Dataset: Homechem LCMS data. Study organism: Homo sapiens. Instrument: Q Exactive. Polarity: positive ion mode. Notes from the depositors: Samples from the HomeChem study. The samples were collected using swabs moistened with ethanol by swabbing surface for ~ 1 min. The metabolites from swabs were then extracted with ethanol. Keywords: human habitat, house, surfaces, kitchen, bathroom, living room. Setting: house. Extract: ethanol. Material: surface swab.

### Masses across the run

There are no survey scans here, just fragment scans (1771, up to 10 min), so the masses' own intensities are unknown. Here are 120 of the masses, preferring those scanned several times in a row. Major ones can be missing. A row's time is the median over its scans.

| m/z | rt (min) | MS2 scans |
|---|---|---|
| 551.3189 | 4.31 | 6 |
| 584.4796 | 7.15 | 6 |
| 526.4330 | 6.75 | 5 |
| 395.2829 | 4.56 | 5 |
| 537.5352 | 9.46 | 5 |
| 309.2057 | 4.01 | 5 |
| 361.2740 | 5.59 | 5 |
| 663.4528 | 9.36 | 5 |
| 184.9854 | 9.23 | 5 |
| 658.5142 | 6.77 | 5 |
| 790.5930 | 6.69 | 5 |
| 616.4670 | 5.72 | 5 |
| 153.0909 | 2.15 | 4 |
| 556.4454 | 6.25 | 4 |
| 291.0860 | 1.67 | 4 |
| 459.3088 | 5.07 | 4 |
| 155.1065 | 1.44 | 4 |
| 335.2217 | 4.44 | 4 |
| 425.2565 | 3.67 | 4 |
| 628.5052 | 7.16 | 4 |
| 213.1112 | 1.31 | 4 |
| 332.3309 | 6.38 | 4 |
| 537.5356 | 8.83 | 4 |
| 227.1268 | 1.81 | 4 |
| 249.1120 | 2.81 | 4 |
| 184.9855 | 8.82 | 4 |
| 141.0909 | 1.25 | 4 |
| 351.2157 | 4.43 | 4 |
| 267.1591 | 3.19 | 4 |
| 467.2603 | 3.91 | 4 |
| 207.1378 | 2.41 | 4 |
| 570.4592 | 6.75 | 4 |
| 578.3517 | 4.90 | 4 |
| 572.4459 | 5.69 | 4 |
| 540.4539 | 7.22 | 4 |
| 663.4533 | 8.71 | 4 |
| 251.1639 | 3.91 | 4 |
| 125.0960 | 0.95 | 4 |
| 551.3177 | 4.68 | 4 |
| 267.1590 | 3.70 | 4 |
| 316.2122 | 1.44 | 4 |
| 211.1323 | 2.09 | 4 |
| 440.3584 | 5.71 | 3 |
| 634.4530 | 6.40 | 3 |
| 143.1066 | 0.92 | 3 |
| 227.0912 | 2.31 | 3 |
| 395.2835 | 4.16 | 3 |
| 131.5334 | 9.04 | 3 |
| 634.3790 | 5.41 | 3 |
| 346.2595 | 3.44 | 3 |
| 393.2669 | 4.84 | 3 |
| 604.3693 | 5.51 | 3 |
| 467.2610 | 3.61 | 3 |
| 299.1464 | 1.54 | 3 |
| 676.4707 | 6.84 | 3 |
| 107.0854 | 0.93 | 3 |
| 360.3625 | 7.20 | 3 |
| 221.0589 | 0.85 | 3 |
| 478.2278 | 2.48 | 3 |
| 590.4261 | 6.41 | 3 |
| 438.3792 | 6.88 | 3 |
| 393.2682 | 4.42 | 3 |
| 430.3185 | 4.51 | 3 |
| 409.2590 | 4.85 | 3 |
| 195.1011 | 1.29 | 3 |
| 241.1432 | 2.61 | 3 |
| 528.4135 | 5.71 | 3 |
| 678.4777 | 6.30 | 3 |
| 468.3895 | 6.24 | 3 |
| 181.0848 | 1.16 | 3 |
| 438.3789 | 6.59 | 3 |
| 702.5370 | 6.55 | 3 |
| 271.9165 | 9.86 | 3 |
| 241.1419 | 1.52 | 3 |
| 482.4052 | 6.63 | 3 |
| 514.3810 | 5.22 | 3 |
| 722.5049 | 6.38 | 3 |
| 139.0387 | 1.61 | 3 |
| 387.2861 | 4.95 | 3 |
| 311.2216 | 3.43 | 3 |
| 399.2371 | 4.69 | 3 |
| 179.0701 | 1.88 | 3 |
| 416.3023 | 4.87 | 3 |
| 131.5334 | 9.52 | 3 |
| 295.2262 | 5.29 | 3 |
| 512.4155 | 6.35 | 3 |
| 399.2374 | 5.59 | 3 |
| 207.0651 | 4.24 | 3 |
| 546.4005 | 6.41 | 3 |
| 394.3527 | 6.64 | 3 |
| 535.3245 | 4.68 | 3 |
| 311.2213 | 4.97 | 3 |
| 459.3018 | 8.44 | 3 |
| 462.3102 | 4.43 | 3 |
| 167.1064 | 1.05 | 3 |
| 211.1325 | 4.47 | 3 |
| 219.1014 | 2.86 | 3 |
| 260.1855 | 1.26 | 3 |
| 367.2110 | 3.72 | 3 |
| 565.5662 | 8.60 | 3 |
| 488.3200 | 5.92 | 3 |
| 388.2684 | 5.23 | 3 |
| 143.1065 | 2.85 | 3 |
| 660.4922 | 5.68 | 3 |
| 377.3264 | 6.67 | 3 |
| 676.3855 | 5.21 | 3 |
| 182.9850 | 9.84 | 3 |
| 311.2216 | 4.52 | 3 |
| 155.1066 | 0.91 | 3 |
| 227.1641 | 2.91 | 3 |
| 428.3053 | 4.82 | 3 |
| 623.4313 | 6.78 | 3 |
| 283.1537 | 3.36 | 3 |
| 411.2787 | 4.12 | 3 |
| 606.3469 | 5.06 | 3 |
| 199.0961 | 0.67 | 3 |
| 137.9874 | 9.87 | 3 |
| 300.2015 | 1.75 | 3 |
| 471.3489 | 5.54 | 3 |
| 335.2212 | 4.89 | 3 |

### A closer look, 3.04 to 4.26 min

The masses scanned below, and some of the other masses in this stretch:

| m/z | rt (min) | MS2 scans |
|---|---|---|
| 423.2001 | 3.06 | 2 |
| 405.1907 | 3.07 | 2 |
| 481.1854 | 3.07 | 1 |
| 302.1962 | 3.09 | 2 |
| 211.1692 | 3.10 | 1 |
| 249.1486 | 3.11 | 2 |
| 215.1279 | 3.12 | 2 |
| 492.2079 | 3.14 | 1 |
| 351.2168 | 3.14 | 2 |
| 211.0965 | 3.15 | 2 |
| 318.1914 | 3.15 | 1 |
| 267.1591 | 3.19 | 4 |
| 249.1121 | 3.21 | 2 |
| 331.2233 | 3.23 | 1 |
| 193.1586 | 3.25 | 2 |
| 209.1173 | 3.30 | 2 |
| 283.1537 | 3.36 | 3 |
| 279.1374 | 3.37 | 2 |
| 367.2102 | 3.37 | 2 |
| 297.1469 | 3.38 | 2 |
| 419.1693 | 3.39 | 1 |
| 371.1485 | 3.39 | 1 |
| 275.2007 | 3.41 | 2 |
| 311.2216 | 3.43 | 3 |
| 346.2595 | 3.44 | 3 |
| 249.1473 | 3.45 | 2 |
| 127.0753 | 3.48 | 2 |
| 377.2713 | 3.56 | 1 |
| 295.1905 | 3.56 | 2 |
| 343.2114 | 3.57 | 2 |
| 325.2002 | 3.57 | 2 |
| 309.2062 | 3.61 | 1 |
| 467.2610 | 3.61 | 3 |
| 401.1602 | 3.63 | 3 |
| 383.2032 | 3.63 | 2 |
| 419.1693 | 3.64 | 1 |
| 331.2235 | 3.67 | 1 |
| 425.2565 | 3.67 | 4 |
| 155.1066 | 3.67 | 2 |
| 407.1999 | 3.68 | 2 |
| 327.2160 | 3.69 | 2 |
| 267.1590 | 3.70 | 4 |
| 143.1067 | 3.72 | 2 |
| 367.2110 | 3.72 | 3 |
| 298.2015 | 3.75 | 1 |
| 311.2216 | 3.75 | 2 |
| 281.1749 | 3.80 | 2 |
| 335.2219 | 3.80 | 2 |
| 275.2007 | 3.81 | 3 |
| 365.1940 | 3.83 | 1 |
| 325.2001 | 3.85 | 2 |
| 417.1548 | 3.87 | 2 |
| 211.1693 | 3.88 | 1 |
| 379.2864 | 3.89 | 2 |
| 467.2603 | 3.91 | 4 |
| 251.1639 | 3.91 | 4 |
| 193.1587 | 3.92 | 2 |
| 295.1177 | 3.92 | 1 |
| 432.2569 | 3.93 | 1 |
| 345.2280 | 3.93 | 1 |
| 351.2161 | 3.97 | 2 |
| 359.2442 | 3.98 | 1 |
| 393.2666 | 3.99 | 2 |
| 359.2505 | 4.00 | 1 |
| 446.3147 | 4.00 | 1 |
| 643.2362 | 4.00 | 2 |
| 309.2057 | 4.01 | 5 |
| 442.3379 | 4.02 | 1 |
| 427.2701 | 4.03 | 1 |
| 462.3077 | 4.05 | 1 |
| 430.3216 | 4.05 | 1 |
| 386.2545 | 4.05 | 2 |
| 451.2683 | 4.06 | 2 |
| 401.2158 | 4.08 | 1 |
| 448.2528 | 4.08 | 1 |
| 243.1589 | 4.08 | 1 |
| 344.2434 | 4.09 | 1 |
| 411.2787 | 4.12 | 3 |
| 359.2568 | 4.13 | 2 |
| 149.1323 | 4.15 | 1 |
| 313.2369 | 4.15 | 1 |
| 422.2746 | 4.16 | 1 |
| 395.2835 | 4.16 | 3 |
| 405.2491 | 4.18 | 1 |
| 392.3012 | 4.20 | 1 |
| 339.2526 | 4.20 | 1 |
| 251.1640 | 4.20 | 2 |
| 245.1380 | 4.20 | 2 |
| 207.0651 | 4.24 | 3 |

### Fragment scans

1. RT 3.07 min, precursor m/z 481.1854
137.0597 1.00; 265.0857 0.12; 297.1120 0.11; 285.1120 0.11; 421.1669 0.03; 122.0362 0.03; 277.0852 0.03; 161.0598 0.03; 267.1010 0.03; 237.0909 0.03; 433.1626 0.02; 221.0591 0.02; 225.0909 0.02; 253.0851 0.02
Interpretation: Ion formula probably C27H29O8+. (p = 0.86).
Peak formulas, by exact mass:
  297.1120 = C18H17O4+
  285.1120 = C17H17O4+
  265.0857 = C17H13O3+
  137.0597 = C8H9O2+

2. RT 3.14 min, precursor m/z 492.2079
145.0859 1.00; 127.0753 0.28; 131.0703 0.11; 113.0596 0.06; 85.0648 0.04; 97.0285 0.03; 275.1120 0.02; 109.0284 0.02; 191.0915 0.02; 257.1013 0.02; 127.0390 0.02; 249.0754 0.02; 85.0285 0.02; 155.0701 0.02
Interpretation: Ion C21H34NO12+, likely [M+NH4]+ of C21H30O12; structure open. (p = 0.93).
Peak formulas, by exact mass:
  145.0859 = C7H13O3+
  131.0703 = C6H11O3+
  127.0753 = C7H11O2+
  113.0596 = C6H9O2+
  85.0648 = C5H9O+

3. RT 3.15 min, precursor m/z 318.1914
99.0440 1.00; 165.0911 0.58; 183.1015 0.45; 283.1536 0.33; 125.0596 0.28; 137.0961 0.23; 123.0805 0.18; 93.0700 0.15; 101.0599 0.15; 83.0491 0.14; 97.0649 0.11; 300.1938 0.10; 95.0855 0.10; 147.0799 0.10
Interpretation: Ion C15H28NO6+, likely [M+NH4]+ of C15H24O6; structure open. (p = 0.90).
Peak formulas, by exact mass:
  283.1536 = C15H23O5+ loss of H2O + NH3
  183.1015 = C10H15O3+
  165.0911 = C10H13O2+
  147.0799 = C10H11O+
  137.0961 = C9H13O+
  125.0596 = C7H9O2+
  101.0599 = C5H9O2+
  99.0440 = C5H7O2+
  97.0649 = C6H9O+
  95.0855 = C7H11+
  93.0700 = C7H9+
  83.0491 = C5H7O+

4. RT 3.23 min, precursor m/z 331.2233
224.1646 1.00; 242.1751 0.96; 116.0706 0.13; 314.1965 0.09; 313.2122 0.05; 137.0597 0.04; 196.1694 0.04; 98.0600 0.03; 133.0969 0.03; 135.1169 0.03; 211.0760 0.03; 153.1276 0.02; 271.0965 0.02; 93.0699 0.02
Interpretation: Ion formula probably C16H31N2O5+. (p = 0.72).
Peak formulas, by exact mass:
  314.1965 = C16H28NO5+ loss of NH3
  313.2122 = C16H29N2O4+ loss of H2O
  242.1751 = C13H24NO3+ loss of C3H7NO2
  224.1646 = C13H22NO2+
  196.1694 = C12H22NO+
  137.0597 = C8H9O2+
  116.0706 = C5H10NO2+

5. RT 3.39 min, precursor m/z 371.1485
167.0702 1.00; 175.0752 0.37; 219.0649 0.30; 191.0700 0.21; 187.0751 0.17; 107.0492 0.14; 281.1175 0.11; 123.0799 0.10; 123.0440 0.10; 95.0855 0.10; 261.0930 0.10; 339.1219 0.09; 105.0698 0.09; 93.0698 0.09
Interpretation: Ion formula probably C21H23O6+. (p = 0.81).
Peak formulas, by exact mass:
  339.1219 = C20H19O5+ loss of CH4O
  281.1175 = C18H17O3+ loss of C3H6O3
  219.0649 = C12H11O4+
  191.0700 = C11H11O3+
  187.0751 = C12H11O2+
  175.0752 = C11H11O2+
  167.0702 = C9H11O3+
  123.0440 = C7H7O2+
  107.0492 = C7H7O+
  105.0698 = C8H9+
  95.0855 = C7H11+
  93.0698 = C7H9+

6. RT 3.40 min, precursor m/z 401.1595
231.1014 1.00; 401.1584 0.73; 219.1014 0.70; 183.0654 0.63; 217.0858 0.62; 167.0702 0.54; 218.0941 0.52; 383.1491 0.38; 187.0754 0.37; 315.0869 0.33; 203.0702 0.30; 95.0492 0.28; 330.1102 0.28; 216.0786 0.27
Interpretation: The ion is C22H25O7+. (p = 1.00).
Peak formulas, by exact mass:
  401.1584 = precursor
  383.1491 = C22H23O6+ loss of H2O
  330.1102 = C18H18O6+•
  315.0869 = C17H15O6+ loss of C5H10O
  231.1014 = C14H15O3+
  219.1014 = C13H15O3+
  218.0941 = C13H14O3+•
  217.0858 = C13H13O3+
  216.0786 = C13H12O3+•
  203.0702 = C12H11O3+
  187.0754 = C12H11O2+
  183.0654 = C9H11O4+
  167.0702 = C9H11O3+
  95.0492 = C6H7O+

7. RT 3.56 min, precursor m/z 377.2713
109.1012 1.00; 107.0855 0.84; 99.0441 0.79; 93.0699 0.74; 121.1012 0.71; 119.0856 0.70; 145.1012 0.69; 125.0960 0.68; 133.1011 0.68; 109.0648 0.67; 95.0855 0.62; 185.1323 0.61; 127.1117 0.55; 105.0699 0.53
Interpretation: Best formula C20H40O4S as [M+H]+; not identified further.
Peak formulas, by exact mass:
  185.1323 = C14H17+
  145.1012 = C11H13+
  133.1011 = C10H13+
  127.1117 = C8H15O+
  119.0856 = C9H11+
  109.1012 = C8H13+
  109.0648 = C7H9O+
  107.0855 = C8H11+
  105.0699 = C8H9+
  99.0441 = C5H7O2+
  95.0855 = C7H11+
  93.0699 = C7H9+

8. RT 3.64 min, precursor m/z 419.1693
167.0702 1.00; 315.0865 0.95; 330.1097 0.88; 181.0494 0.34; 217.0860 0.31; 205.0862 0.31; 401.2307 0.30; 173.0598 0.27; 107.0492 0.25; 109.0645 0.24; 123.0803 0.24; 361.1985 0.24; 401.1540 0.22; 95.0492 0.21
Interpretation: Tentatively syringaresinol, COc1cc(C2OCC3C(c4cc(OC)c(O)c(OC)c4)OCC23)cc(OC)c1O (C22H26O8, [M+H]+). (p = 0.58).
Peak formulas, by exact mass:
  330.1097 = C18H18O6+•
  315.0865 = C17H15O6+
  217.0860 = C13H13O3+
  205.0862 = C12H13O3+
  181.0494 = C9H9O4+
  173.0598 = C11H9O2+
  167.0702 = C9H11O3+
  109.0645 = C7H9O+
  107.0492 = C7H7O+
  95.0492 = C6H7O+
Ranked candidates for C22H26O8 [M+H]+:
  syringaresinol, COc1cc(C2OCC3C(c4cc(OC)c(O)c(OC)c4)OCC23)cc(OC)c1O (0.58)
  COc1cc(O)cc(OC)c1C1OCC2C(c3c(OC)cc(O)cc3OC)OCC12 (0.03)
  other (0.39)

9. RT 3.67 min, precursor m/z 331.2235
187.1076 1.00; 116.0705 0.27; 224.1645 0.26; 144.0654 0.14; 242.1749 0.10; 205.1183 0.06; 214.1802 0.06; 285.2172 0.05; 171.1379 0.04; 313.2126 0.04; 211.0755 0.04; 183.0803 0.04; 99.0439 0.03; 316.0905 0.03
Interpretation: Candidate ion formulas, none certain: C16H31N2O5+, score 0.76. Top candidate: [M+H]+ of C16H30N2O5. Under C16H31N2O5+: peaks explained: 285.2172 C15H29N2O3+, 242.1749 C13H24NO3+, 224.1645 C13H22NO2+, 214.1802 C12H24NO2+, 205.1183 C8H17N2O4+, 187.1076 C8H15N2O3+, 171.1379 C10H19O2+, 144.0654 C6H10NO3+, 116.0705 C5H10NO2+.

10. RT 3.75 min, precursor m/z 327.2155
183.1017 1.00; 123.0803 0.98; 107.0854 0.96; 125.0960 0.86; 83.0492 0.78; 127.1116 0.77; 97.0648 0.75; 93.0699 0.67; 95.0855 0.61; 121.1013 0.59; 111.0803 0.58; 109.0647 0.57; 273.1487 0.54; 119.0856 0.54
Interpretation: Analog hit: FA 18:3;O2 | [M+H-H2O]+ | delta +34.0055 | +H2O2. Ion formula C18H31O5+. The formula is firmer than the structure.
Peak formulas, by exact mass:
  183.1017 = C10H15O3+
  119.0856 = C9H11+
  111.0803 = C7H11O+
  109.0647 = C7H9O+
  107.0854 = C8H11+
  97.0648 = C6H9O+
  95.0855 = C7H11+
  93.0699 = C7H9+
  83.0492 = C5H7O+

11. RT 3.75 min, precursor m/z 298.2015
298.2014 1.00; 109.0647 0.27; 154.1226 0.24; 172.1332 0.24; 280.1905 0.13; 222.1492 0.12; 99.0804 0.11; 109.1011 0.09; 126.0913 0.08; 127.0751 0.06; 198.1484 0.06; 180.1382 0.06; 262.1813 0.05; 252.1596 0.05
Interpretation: The ion is C16H28NO4+. (p = 1.00).
Peak formulas, by exact mass:
  298.2014 = precursor
  280.1905 = C16H26NO3+ loss of H2O
  252.1596 = C14H22NO3+ loss of C2H6O
  222.1492 = C13H20NO2+ loss of C3H8O2
  198.1484 = C11H20NO2+
  180.1382 = C11H18NO+
  172.1332 = C9H18NO2+
  154.1226 = C9H16NO+
  127.0751 = C7H11O2+
  126.0913 = C7H12NO+
  109.1011 = C8H13+
  109.0647 = C7H9O+
  99.0804 = C6H11O+

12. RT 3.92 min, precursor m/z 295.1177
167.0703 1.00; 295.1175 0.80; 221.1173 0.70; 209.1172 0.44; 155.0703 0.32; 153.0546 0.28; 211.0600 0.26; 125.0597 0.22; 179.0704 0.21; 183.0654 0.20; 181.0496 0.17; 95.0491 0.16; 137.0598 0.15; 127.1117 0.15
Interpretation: Ion formula probably C15H19O6+. (p = 0.79).
Peak formulas, by exact mass:
  295.1175 = precursor
  221.1173 = C13H17O3+ loss of C2H2O3
  211.0600 = C10H11O5+ loss of C5H8O
  209.1172 = C12H17O3+ loss of C3H2O3
  183.0654 = C9H11O4+
  181.0496 = C9H9O4+
  179.0704 = C10H11O3+
  167.0703 = C9H11O3+
  155.0703 = C8H11O3+
  153.0546 = C8H9O3+
  137.0598 = C8H9O2+
  127.1117 = C8H15O+
  125.0597 = C7H9O2+
  95.0491 = C6H7O+
Ranked candidates for C15H18O6 [M+H]+:
  Tutin, C=C(C)C1C2OC(=O)C1C1(O)C3OC3C3(CO3)C1(C)C2O (0.12)
  Corianin, C=C(C)C1C2OC(=O)C1C1(O)C3OC3C3(O)COC2C31C (0.04)
  other (0.84)

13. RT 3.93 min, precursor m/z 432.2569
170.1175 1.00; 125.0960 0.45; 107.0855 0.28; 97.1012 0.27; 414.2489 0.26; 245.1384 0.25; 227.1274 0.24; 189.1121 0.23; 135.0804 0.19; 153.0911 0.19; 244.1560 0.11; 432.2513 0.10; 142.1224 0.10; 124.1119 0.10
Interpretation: Ion C21H38NO8+, likely [M+H]+ of C21H37NO8; structure open. (p = 0.93).
Peak formulas, by exact mass:
  414.2489 = C21H36NO7+ loss of H2O
  245.1384 = C12H21O5+
  227.1274 = C12H19O4+
  189.1121 = C9H17O4+
  170.1175 = C9H16NO2+
  153.0911 = C9H13O2+
  142.1224 = C8H16NO+
  124.1119 = C8H14N+
  107.0855 = C8H11+
  97.1012 = C7H13+

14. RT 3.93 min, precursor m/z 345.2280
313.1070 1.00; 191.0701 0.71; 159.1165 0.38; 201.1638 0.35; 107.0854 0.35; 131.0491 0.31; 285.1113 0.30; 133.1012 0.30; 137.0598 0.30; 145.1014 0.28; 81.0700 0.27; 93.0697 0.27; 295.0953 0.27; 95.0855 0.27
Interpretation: Ion formula probably C18H33O6+. This scan alone may not settle the call. (p = 0.77).
Peak formulas, by exact mass:
  201.1638 = C15H21+
  159.1165 = C12H15+
  145.1014 = C11H13+
  137.0598 = C8H9O2+
  133.1012 = C10H13+
  131.0491 = C9H7O+
  107.0854 = C8H11+
  95.0855 = C7H11+
  93.0697 = C7H9+
  81.0700 = C6H9+

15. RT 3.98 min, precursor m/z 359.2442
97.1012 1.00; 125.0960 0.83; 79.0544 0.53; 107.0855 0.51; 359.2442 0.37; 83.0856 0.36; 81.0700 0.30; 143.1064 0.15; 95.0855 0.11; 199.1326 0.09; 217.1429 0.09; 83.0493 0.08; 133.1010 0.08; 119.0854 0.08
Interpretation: Fragments with one fitting formula: 143.1064 C8H15O2+, 133.1010 C10H13+, 119.0854 C9H11+, 107.0855 C8H11+, 97.1012 C7H13+, 95.0855 C7H11+, 83.0856 C6H11+, 83.0493 C5H7O+, 81.0700 C6H9+, 79.0544 C6H7+. Candidate ion formulas, none certain: C20H31N4O2+, score 0.32.

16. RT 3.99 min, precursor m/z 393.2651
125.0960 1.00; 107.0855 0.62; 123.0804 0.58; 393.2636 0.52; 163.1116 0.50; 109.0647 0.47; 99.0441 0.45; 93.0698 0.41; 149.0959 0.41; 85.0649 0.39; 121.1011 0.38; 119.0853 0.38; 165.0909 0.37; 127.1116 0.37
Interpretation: Ion formula probably C23H37O5+. (p = 0.79).
Peak formulas, by exact mass:
  393.2636 = precursor
  165.0909 = C10H13O2+
  163.1116 = C11H15O+
  149.0959 = C10H13O+
  127.1116 = C8H15O+
  119.0853 = C9H11+
  109.0647 = C7H9O+
  107.0855 = C8H11+
  99.0441 = C5H7O2+
  93.0698 = C7H9+
  85.0649 = C5H9O+

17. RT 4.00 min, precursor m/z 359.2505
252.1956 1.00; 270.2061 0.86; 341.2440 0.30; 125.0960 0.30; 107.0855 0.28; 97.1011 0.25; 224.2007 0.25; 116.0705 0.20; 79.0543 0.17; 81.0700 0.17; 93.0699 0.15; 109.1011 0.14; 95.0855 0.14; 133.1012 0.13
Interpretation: Fragments with one fitting formula: 133.1012 C10H13+, 116.0705 C5H10NO2+, 109.1011 C8H13+, 107.0855 C8H11+, 97.1011 C7H13+, 95.0855 C7H11+, 93.0699 C7H9+, 81.0700 C6H9+, 79.0543 C6H7+.

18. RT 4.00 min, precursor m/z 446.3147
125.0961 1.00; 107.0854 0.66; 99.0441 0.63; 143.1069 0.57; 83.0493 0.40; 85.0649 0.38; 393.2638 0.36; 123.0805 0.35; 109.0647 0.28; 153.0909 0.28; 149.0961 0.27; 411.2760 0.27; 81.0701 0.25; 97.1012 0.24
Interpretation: Fragments with one fitting formula: 149.0961 C10H13O+, 143.1069 C8H15O2+, 109.0647 C7H9O+, 107.0854 C8H11+, 99.0441 C5H7O2+, 97.1012 C7H13+, 85.0649 C5H9O+, 83.0493 C5H7O+, 81.0701 C6H9+.

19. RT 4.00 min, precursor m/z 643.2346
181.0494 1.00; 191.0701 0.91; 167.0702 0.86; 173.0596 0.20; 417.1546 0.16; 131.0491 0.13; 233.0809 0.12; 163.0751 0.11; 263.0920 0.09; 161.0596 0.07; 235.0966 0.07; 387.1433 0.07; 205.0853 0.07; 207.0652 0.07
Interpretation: Tentatively HDPP-syringaresinol, COc1cc(C(=O)C(CO)Oc2c(OC)cc(C3OCC4C(c5cc(OC)c(O)c(OC)c5)OCC34)cc2OC)cc(OC)c1O or a related isomer (C33H38O13, [M+H]+). The candidate was generated in silico. (p = 0.93).
Peak formulas, by exact mass:
  417.1546 = C22H25O8+
  387.1433 = C21H23O7+
  263.0920 = C14H15O5+
  235.0966 = C13H15O4+
  233.0809 = C13H13O4+
  207.0652 = C11H11O4+
  205.0853 = C12H13O3+
  191.0701 = C11H11O3+
  181.0494 = C9H9O4+
  173.0596 = C11H9O2+
  167.0702 = C9H11O3+
  163.0751 = C10H11O2+
  161.0596 = C10H9O2+
  131.0491 = C9H7O+

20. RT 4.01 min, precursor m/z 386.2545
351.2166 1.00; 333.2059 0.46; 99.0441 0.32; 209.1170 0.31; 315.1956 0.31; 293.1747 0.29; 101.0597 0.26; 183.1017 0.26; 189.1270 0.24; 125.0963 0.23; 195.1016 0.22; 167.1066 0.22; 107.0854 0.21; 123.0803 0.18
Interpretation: Ion formula probably C20H36NO6+. (p = 0.85).
Peak formulas, by exact mass:
  351.2166 = C20H31O5+ loss of H2O + NH3
  333.2059 = C20H29O4+ loss of 2 H2O + NH3
  315.1956 = C20H27O3+
  293.1747 = C17H25O4+
  209.1170 = C12H17O3+
  195.1016 = C11H15O3+
  189.1270 = C13H17O+
  183.1017 = C10H15O3+
  167.1066 = C10H15O2+
  107.0854 = C8H11+
  101.0597 = C5H9O2+
  99.0441 = C5H7O2+

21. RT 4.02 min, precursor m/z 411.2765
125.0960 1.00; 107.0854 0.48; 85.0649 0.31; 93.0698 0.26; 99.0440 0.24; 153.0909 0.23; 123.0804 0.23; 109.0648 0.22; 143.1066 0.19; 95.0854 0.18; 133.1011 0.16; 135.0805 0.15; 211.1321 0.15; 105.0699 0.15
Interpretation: Fragments with one fitting formula: 143.1066 C8H15O2+, 133.1011 C10H13+, 109.0648 C7H9O+, 107.0854 C8H11+, 105.0699 C8H9+, 99.0440 C5H7O2+, 95.0854 C7H11+, 93.0698 C7H9+, 85.0649 C5H9O+. Candidate ion formulas, none certain: C24H35N4O2+, score 0.37.

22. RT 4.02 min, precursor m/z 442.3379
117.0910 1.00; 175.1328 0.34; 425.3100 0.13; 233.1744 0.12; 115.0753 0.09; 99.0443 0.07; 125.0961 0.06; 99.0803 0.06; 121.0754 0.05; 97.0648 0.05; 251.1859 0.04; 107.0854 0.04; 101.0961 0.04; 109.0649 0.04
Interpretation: [M+NH4]+ of C21H44O8, probably PPG (7), CC(O)COC(C)COC(C)COC(C)COC(C)COC(C)COC(C)CO. (p = 0.72).
Peak formulas, by exact mass:
  425.3100 = C21H45O8+ loss of NH3
  251.1859 = C12H27O5+
  233.1744 = C12H25O4+
  175.1328 = C9H19O3+
  117.0910 = C6H13O2+
  115.0753 = C6H11O2+
  109.0649 = C7H9O+
  107.0854 = C8H11+
  101.0961 = C6H13O+
  99.0803 = C6H11O+
  99.0443 = C5H7O2+
  97.0648 = C6H9O+
Ranked candidates for C21H44O8 [M+NH4]+:
  PPG (7), CC(O)COC(C)COC(C)COC(C)COC(C)COC(C)COC(C)CO (0.72)
  CC(O)COCC(C)OCC(C)OCC(C)OCC(C)OCC(C)OCC(C)O (0.04)
  other (0.24)

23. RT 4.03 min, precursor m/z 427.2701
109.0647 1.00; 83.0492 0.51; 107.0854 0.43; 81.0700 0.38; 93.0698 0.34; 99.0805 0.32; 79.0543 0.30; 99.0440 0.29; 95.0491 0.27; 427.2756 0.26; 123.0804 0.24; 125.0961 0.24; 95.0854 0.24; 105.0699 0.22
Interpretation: Formula only (level 4): ion C23H39O7+; adduct uncertain.
Peak formulas, by exact mass:
  109.0647 = C7H9O+
  107.0854 = C8H11+
  105.0699 = C8H9+
  99.0805 = C6H11O+
  99.0440 = C5H7O2+
  95.0854 = C7H11+
  95.0491 = C6H7O+
  93.0698 = C7H9+
  83.0492 = C5H7O+
  81.0700 = C6H9+
  79.0543 = C6H7+

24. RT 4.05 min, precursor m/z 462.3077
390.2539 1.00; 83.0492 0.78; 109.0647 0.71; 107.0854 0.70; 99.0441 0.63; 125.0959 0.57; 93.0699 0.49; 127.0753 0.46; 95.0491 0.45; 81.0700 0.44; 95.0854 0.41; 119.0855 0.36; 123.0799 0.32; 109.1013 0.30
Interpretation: Fragments with one fitting formula: 127.0753 C7H11O2+, 119.0855 C9H11+, 109.1013 C8H13+, 109.0647 C7H9O+, 107.0854 C8H11+, 99.0441 C5H7O2+, 95.0854 C7H11+, 95.0491 C6H7O+, 93.0699 C7H9+, 83.0492 C5H7O+, 81.0700 C6H9+.

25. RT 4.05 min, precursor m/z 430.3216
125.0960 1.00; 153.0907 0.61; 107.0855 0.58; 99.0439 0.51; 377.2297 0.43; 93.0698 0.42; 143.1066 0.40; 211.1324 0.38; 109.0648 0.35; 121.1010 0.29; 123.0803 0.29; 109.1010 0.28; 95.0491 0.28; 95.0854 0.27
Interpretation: Fragments with one fitting formula: 143.1066 C8H15O2+, 109.1010 C8H13+, 109.0648 C7H9O+, 107.0855 C8H11+, 99.0439 C5H7O2+, 95.0854 C7H11+, 95.0491 C6H7O+, 93.0698 C7H9+.

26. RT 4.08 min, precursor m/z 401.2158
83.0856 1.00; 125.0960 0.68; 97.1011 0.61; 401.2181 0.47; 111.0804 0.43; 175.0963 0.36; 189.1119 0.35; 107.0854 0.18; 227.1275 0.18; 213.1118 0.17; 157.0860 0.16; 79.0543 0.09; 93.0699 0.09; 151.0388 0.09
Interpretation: Ion formula probably C20H33O8+. (p = 0.70).
Peak formulas, by exact mass:
  401.2181 = precursor
  227.1275 = C12H19O4+
  213.1118 = C11H17O4+
  189.1119 = C9H17O4+
  175.0963 = C8H15O4+
  157.0860 = C8H13O3+
  151.0388 = C8H7O3+
  111.0804 = C7H11O+
  107.0854 = C8H11+
  97.1011 = C7H13+
  93.0699 = C7H9+
  83.0856 = C6H11+
  79.0543 = C6H7+

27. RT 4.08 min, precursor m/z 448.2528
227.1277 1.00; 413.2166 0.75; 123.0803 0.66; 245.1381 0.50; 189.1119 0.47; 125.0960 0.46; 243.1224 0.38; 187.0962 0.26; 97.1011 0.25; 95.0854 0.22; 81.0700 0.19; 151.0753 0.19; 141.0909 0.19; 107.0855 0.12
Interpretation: Ion formula probably C21H38NO9+.
Peak formulas, by exact mass:
  413.2166 = C21H33O8+ loss of H2O + NH3
  245.1381 = C12H21O5+
  243.1224 = C12H19O5+
  227.1277 = C12H19O4+
  189.1119 = C9H17O4+
  187.0962 = C9H15O4+
  151.0753 = C9H11O2+
  141.0909 = C8H13O2+
  107.0855 = C8H11+
  97.1011 = C7H13+
  95.0854 = C7H11+
  81.0700 = C6H9+

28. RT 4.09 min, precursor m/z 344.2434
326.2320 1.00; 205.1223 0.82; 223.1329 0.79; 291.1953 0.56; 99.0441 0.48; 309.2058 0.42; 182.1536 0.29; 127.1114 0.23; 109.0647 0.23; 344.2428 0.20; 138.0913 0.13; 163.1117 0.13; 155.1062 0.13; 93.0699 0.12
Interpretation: Ion formula probably C18H34NO5+. (p = 0.56).
Peak formulas, by exact mass:
  344.2428 = precursor
  326.2320 = C18H32NO4+ loss of H2O
  309.2058 = C18H29O4+ loss of H2O + NH3
  291.1953 = C18H27O3+ loss of 2 H2O + NH3
  182.1536 = C11H20NO+
  163.1117 = C11H15O+
  155.1062 = C9H15O2+
  127.1114 = C8H15O+
  109.0647 = C7H9O+
  99.0441 = C5H7O2+
  93.0699 = C7H9+

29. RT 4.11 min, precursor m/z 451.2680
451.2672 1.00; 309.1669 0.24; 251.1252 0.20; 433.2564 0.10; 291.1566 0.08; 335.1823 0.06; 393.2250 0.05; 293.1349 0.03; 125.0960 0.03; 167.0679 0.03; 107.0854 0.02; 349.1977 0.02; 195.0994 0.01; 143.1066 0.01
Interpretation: Precursor loses H2O to 433.2564. Fragments with one fitting formula: 143.1066 C8H15O2+, 107.0854 C8H11+.

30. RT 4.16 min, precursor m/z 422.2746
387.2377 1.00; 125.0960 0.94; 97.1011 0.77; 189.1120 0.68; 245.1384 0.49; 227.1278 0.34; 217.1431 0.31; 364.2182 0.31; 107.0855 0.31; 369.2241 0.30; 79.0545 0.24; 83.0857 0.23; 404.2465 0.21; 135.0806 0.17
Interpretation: Ion formula probably C20H40NO8+.
Peak formulas, by exact mass:
  387.2377 = C20H35O7+ loss of H2O + NH3
  245.1384 = C12H21O5+
  227.1278 = C12H19O4+
  217.1431 = C11H21O4+
  189.1120 = C9H17O4+
  107.0855 = C8H11+
  97.1011 = C7H13+
  83.0857 = C6H11+
  79.0545 = C6H7+

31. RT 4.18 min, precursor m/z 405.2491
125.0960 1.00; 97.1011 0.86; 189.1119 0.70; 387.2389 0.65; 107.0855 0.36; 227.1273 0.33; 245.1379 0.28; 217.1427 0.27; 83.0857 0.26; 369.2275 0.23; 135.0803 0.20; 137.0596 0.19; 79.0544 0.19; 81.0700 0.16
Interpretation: Ion formula probably C20H37O8+.
Peak formulas, by exact mass:
  369.2275 = C20H33O6+ loss of 2 H2O
  245.1379 = C12H21O5+
  227.1273 = C12H19O4+
  217.1427 = C11H21O4+
  189.1119 = C9H17O4+
  137.0596 = C8H9O2+
  107.0855 = C8H11+
  97.1011 = C7H13+
  83.0857 = C6H11+
  81.0700 = C6H9+
  79.0544 = C6H7+

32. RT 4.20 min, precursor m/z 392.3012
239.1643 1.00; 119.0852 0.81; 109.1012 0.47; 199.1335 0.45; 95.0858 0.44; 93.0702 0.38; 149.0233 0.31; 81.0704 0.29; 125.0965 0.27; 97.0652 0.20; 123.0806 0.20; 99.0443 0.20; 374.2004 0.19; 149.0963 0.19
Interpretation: Fragments with one fitting formula: 149.0963 C10H13O+, 119.0852 C9H11+, 109.1012 C8H13+, 99.0443 C5H7O2+, 97.0652 C6H9O+, 95.0858 C7H11+, 93.0702 C7H9+, 81.0704 C6H9+. Candidate ion formulas, none certain: C20H42NO6+, score 0.41.

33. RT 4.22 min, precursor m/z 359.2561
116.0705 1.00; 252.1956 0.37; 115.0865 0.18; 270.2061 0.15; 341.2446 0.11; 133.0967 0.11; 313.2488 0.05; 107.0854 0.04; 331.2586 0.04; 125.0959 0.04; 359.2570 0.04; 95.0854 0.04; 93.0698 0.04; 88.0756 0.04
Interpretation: Ion formula probably C23H35O3+. This scan alone may not settle the call. Much of the strong signal is not assigned to this ion.

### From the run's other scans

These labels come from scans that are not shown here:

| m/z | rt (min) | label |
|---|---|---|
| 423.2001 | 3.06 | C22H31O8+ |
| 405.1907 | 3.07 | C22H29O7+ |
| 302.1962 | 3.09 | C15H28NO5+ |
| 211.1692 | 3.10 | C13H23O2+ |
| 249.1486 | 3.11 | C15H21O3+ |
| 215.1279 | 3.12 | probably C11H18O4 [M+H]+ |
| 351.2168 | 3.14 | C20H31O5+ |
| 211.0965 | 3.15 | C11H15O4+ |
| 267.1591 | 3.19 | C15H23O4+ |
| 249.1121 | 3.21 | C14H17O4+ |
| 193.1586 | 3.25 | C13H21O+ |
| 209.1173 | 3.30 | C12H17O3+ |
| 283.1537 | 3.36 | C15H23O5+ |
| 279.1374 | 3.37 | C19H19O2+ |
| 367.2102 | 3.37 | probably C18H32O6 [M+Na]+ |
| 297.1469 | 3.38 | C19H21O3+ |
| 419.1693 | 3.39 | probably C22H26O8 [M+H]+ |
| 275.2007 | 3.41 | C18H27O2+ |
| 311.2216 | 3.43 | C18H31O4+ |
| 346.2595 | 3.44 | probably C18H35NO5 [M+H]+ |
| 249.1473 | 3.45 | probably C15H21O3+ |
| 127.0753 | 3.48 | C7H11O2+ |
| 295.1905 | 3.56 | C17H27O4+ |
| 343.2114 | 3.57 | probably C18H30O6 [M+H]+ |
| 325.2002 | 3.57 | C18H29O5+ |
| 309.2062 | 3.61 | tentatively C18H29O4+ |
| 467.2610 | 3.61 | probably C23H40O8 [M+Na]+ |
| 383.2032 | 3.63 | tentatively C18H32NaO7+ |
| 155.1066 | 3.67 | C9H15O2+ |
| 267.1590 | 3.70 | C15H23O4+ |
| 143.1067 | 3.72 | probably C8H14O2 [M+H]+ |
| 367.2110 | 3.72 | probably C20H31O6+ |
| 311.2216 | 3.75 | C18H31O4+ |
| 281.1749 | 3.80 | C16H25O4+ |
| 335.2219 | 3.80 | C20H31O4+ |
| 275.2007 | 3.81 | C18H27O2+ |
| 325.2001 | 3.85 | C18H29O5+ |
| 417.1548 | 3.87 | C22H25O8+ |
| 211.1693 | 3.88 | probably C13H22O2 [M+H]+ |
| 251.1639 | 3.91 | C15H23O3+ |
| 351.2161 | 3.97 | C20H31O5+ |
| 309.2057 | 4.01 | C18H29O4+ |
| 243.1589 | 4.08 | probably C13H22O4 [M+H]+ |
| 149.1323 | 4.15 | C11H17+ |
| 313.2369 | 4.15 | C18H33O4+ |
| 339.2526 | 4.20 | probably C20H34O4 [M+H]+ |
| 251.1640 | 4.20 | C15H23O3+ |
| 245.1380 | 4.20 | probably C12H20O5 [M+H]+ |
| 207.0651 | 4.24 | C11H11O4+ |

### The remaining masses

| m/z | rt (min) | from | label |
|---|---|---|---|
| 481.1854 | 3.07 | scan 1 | tentatively C27H29O8+ |
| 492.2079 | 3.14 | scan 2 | probably C21H30O12 [M+NH4]+ |
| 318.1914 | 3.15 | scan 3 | probably C15H24O6 [M+NH4]+ |
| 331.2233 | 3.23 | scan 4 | tentatively C16H31N2O5+ |
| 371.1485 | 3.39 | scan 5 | tentatively C21H23O6+ |
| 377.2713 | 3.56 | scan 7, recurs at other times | probably C20H40O4S [M+H]+ (perhaps background, or a peak's tail) |
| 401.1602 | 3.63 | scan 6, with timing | probably [M+H-H2O]+ of the molecule that gives 419.1693 (tentatively syringaresinol) |
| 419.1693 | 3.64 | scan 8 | tentatively syringaresinol, C22H26O8 [M+H]+ |
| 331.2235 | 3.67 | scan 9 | unknown |
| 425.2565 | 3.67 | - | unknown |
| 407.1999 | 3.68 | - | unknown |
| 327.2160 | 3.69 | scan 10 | C18H31O5+ |
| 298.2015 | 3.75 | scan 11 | C16H28NO4+ |
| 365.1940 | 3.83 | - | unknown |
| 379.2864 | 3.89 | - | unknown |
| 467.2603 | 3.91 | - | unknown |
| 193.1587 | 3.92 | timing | probably [M+H-H2O]+ of the molecule that gives 211.1693 (C13H22O2) |
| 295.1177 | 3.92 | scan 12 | tentatively C15H19O6+ |
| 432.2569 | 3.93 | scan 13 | probably C21H37NO8 [M+H]+ |
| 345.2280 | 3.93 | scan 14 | tentatively C18H33O6+ |
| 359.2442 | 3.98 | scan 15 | unknown |
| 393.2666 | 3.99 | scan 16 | tentatively C23H37O5+ |
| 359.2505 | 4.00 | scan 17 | unknown |
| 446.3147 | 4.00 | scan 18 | unknown |
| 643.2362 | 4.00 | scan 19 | tentatively HDPP-syringaresinol or an isomer, C33H38O13 [M+H]+ |
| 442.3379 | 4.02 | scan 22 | likely PPG (7), C21H44O8 [M+NH4]+, usually a lab contaminant |
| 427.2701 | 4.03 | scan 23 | C23H39O7+ |
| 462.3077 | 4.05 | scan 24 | unknown |
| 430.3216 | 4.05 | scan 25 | unknown |
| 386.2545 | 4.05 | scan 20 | tentatively C20H36NO6+ |
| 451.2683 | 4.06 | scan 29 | unknown |
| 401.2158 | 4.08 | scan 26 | tentatively C20H33O8+ |
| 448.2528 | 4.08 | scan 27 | tentatively C21H38NO9+ |
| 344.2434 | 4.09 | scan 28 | tentatively C18H34NO5+ |
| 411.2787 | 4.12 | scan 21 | unknown |
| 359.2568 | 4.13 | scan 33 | tentatively C23H35O3+ (the spectrum may be mixed) |
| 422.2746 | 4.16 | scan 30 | tentatively C20H40NO8+ |
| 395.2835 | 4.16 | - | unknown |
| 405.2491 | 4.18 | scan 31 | tentatively C20H37O8+ |
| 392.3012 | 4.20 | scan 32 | unknown |

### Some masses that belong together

- At 3.64 min, 2 masses probably come from one molecule, tentatively syringaresinol (C22H26O8): 419.1693 [M+H]+ and 401.1602 [M+H-H2O]+.
- At 3.88 min, 2 masses probably come from one molecule, C13H22O2: 211.1693 [M+H]+ and 193.1587 [M+H-H2O]+.